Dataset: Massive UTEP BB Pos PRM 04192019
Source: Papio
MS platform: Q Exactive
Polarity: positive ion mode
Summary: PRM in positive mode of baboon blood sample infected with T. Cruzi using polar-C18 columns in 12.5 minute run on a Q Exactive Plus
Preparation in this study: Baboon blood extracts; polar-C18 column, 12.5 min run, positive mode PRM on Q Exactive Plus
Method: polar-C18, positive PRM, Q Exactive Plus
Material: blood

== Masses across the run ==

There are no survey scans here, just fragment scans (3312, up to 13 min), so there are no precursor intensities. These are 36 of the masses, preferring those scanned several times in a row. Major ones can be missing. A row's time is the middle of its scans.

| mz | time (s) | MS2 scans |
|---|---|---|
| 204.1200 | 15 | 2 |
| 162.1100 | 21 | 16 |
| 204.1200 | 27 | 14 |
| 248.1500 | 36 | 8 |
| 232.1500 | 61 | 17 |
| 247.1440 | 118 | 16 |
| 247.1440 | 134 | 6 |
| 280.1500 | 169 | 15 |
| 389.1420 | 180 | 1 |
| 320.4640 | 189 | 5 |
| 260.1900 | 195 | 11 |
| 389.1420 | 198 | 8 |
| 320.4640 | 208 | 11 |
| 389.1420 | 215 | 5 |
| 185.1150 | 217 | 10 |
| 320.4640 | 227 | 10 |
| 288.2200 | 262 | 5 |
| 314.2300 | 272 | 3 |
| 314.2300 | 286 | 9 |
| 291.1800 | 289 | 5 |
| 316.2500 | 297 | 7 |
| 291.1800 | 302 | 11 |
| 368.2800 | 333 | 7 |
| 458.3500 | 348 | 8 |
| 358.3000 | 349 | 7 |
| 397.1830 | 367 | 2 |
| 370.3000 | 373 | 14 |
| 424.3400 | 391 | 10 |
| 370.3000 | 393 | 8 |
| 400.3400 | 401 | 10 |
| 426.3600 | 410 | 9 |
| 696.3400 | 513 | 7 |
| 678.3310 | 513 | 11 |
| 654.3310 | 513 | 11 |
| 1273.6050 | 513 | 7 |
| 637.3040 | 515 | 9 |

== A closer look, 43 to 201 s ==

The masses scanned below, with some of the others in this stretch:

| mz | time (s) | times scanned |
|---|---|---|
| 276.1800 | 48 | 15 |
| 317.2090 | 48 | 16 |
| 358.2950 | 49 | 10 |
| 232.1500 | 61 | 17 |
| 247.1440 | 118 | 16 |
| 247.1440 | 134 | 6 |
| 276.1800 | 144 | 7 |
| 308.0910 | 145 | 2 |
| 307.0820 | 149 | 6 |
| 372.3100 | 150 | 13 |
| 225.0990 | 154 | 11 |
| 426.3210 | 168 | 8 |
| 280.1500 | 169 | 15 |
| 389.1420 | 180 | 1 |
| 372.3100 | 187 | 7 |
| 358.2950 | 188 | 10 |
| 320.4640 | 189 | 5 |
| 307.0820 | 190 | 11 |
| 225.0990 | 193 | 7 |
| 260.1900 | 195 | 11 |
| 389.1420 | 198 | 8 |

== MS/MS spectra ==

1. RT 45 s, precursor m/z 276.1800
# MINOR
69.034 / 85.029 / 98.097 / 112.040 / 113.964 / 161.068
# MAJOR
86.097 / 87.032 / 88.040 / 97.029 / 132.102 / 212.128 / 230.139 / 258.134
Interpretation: Likely inorganic or metal-containing ion. This scan alone may not settle the call. Estimated probability 0.78.

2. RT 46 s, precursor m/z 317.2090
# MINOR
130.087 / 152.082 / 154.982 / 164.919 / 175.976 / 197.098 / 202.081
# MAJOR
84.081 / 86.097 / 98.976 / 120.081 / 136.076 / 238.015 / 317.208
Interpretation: Tentative composition C15H29N2O5+. This scan alone may not settle the call.

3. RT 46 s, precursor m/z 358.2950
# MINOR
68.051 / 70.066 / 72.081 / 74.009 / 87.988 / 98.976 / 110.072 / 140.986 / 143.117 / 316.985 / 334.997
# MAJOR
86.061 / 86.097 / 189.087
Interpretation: Tentative composition C20H40NO4+. This spectrum alone may not be enough to confirm it. Some main peaks are unassigned, so the spectrum may be mixed.

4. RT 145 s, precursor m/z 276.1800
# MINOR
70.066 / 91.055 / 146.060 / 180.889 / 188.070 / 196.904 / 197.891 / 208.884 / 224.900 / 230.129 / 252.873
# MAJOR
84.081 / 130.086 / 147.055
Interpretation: Likely inorganic or metal-containing ion. This scan alone may not settle the call. Estimated probability 0.78.

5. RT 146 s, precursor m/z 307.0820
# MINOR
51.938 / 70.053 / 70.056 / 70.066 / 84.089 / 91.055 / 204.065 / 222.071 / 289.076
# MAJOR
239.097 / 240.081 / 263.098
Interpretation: Fragments with one fitting formula: 91.055 C7H7+, 70.066 C4H8N+.

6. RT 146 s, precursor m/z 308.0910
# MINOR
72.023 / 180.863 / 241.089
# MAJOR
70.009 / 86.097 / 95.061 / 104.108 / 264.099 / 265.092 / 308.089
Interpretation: Fragments with one fitting formula: 104.108 C5H14NO+, 95.061 C5H7N2+, 86.097 C5H12N+.

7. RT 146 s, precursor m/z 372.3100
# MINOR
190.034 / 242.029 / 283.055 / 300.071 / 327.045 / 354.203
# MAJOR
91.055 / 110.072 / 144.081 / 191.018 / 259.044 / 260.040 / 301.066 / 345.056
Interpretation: Fragments with one fitting formula: 144.081 C10H10N+, 91.055 C7H7+.

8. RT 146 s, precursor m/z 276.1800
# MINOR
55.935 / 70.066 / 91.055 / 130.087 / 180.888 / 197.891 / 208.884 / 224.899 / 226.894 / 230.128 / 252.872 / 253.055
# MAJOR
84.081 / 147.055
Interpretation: Likely inorganic or metal-containing ion. This scan alone may not settle the call. Estimated probability 0.78.

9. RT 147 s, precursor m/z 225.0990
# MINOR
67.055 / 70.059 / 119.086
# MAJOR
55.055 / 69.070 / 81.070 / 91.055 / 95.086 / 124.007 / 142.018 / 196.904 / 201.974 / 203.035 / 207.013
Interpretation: Fragments with one fitting formula: 119.086 C9H11+, 95.086 C7H11+, 91.055 C7H7+, 81.070 C6H9+, 69.070 C5H9+, 67.055 C5H7+, 55.055 C4H7+.

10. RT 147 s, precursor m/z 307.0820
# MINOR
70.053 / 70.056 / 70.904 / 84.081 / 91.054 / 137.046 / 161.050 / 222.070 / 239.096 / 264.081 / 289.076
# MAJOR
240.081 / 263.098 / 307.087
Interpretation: Fragments with one fitting formula: 91.054 C7H7+, 84.081 C5H10N+.

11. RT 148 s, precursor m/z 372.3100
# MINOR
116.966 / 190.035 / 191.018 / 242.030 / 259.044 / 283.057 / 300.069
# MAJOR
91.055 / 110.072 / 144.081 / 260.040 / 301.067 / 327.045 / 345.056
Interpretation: Fragments with one fitting formula: 144.081 C10H10N+, 91.055 C7H7+.

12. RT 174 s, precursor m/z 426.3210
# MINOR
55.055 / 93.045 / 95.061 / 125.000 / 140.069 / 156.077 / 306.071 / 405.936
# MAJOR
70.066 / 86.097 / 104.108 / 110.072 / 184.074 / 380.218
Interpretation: Fragments with one fitting formula: 104.108 C5H14NO+, 95.061 C5H7N2+, 86.097 C5H12N+, 70.066 C4H8N+, 55.055 C4H7+.

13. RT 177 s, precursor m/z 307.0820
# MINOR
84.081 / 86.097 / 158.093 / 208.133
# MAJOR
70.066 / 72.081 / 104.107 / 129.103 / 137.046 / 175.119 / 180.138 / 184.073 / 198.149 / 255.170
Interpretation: Tentative composition C16H11N4O3+. This spectrum alone may not be enough to confirm it.

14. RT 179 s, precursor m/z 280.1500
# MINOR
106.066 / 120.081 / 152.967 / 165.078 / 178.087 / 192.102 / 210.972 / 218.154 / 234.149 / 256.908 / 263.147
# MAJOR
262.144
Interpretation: Likely inorganic or metal-containing ion. This scan alone may not settle the call. Estimated probability 0.78.

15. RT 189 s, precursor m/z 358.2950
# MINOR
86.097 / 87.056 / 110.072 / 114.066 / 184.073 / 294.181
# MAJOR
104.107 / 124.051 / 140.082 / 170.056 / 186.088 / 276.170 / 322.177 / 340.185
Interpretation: Tentative composition C20H40NO4+. This scan alone may not settle the call.

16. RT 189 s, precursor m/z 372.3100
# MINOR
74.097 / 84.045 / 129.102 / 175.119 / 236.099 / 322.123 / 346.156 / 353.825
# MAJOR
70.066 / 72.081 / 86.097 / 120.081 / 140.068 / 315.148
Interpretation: Tentative composition C21H42NO4+. This scan alone may not settle the call. Estimated probability 0.72.
Peak assignments: 70.066: C4H8N+; 72.081: C4H10N+; 74.097: C4H12N+; 84.045: C4H6NO+; 86.097: C5H12N+; 120.081: C8H10N+

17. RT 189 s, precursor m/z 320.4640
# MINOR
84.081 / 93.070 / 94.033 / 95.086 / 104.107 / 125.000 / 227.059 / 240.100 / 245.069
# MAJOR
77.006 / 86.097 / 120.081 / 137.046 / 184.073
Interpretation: Fragments with one fitting formula: 120.081 C8H10N+, 104.107 C5H14NO+, 95.086 C7H11+, 93.070 C7H9+, 86.097 C5H12N+, 84.081 C5H10N+.

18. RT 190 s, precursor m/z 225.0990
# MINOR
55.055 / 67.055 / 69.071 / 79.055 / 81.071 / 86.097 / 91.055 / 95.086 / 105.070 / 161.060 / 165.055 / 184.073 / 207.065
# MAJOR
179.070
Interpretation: Likely calcium adduct ion: CaC5H19N3O4+. Estimated probability 0.58.

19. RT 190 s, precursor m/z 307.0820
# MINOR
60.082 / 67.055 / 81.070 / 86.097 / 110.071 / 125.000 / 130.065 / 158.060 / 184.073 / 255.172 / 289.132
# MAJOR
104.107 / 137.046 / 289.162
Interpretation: Fragments with one fitting formula: 104.107 C5H14NO+, 86.097 C5H12N+, 81.070 C6H9+, 67.055 C5H7+, 60.082 C3H10N+.

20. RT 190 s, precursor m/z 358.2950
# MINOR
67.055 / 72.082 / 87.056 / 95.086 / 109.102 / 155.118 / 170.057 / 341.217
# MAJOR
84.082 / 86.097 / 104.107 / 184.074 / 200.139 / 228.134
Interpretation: Tentative composition C20H40NO4+. This scan alone may not settle the call. Estimated probability 0.80.
Peak assignments: 67.055: C5H7+; 95.086: C7H11+; 109.102: C8H13+

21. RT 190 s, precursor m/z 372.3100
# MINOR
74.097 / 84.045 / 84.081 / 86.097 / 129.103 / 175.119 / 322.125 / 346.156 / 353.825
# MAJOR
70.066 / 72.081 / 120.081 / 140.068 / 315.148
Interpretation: Tentative composition C21H42NO4+. This scan alone may not settle the call.

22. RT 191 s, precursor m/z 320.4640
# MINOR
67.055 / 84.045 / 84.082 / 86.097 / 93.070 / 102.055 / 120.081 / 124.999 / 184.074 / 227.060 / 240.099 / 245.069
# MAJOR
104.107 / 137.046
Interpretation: Fragments with one fitting formula: 120.081 C8H10N+, 104.107 C5H14NO+, 102.055 C4H8NO2+, 93.070 C7H9+, 86.097 C5H12N+, 84.082 C5H10N+, 84.045 C4H6NO+, 67.055 C5H7+.

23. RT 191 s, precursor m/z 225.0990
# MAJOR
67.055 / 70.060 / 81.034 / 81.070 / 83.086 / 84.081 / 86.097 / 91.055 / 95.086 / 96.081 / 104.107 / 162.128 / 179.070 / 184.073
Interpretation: Precursor loses C2H8NO4P to 84.081. Fragments with one fitting formula: 104.107 C5H14NO+, 96.081 C6H10N+, 95.086 C7H11+, 91.055 C7H7+, 86.097 C5H12N+, 84.081 C5H10N+, 83.086 C6H11+, 81.070 C6H9+, 67.055 C5H7+. Candidate ion formulas, none certain: C9H13N4O3+, score 0.39.

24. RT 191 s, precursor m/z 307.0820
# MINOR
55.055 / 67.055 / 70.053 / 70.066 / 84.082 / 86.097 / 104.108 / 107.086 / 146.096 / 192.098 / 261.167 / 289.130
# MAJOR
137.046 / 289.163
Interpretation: Fragments with one fitting formula: 107.086 C8H11+, 104.108 C5H14NO+, 86.097 C5H12N+, 84.082 C5H10N+, 70.066 C4H8N+, 67.055 C5H7+, 55.055 C4H7+.

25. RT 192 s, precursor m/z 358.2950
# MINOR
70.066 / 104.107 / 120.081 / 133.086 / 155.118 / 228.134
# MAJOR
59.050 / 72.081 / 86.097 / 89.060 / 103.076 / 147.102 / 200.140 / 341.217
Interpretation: Tentative composition C20H40NO4+. Estimated probability 0.76.
Peak assignments: 59.050: C3H7O+; 70.066: C4H8N+; 72.081: C4H10N+; 86.097: C5H12N+; 103.076: C5H11O2+; 104.107: C5H14NO+; 120.081: C8H10N+; 147.102: C7H15O3+

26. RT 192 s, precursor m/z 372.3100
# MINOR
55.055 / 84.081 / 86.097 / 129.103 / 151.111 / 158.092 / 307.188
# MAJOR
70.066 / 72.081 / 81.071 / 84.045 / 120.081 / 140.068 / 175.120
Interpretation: Tentative composition C21H42NO4+. This scan alone may not settle the call. Estimated probability 0.69.
Peak assignments: 55.055: C4H7+; 70.066: C4H8N+; 72.081: C4H10N+; 81.071: C6H9+; 84.045: C4H6NO+; 84.081: C5H10N+; 86.097: C5H12N+; 120.081: C8H10N+; 151.111: C10H15O+

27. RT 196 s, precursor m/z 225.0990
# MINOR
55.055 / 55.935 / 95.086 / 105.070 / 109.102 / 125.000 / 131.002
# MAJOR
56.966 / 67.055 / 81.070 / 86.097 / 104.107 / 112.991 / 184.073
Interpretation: Fragments with one fitting formula: 109.102 C8H13+, 105.070 C8H9+, 104.107 C5H14NO+, 95.086 C7H11+, 86.097 C5H12N+, 81.070 C6H9+, 67.055 C5H7+, 55.055 C4H7+.

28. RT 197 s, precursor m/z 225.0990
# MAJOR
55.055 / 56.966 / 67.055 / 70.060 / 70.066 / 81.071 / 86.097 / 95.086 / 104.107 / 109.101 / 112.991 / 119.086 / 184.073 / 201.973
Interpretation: Fragments with one fitting formula: 119.086 C9H11+, 109.101 C8H13+, 104.107 C5H14NO+, 95.086 C7H11+, 86.097 C5H12N+, 81.071 C6H9+, 70.066 C4H8N+, 67.055 C5H7+, 55.055 C4H7+.

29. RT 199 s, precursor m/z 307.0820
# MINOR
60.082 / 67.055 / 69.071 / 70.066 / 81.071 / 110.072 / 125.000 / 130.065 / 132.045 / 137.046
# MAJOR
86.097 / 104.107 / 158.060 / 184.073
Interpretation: Fragments with one fitting formula: 130.065 C9H8N+, 104.107 C5H14NO+, 86.097 C5H12N+, 60.082 C3H10N+.

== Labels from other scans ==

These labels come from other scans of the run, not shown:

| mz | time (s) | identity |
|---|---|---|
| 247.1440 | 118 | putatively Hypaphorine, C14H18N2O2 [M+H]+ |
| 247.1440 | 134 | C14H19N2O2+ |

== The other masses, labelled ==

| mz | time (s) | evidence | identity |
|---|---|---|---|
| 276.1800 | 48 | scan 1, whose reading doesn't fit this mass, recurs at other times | unknown (perhaps background, or a peak's tail) |
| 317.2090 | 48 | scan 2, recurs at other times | tentatively C15H29N2O5+ (perhaps background, or a peak's tail) |
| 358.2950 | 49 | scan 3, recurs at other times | tentatively C20H40NO4+ (the spectrum may be mixed) (perhaps background, or a peak's tail) |
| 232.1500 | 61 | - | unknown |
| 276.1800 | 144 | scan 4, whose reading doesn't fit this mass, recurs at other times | unknown (perhaps background, or a peak's tail) |
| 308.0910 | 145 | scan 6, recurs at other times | unknown (perhaps background, or a peak's tail) |
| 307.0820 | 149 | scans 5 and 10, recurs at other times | unknown (perhaps background, or a peak's tail) |
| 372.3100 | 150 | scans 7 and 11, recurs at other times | unknown (perhaps background, or a peak's tail) |
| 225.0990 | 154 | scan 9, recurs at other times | unknown (perhaps background, or a peak's tail) |
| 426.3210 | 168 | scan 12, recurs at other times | unknown (perhaps background, or a peak's tail) |
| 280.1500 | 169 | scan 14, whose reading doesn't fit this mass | unknown |
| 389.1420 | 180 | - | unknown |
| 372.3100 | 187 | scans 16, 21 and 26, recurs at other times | tentatively C21H42NO4+ (perhaps background, or a peak's tail) |
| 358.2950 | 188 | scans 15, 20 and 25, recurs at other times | tentatively C20H40NO4+ (perhaps background, or a peak's tail) |
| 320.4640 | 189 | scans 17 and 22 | unknown |
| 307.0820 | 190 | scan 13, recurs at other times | tentatively C16H11N4O3+ (perhaps background, or a peak's tail) |
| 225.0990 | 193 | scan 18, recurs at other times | probably a calcium adduct ion (perhaps background, or a peak's tail) |
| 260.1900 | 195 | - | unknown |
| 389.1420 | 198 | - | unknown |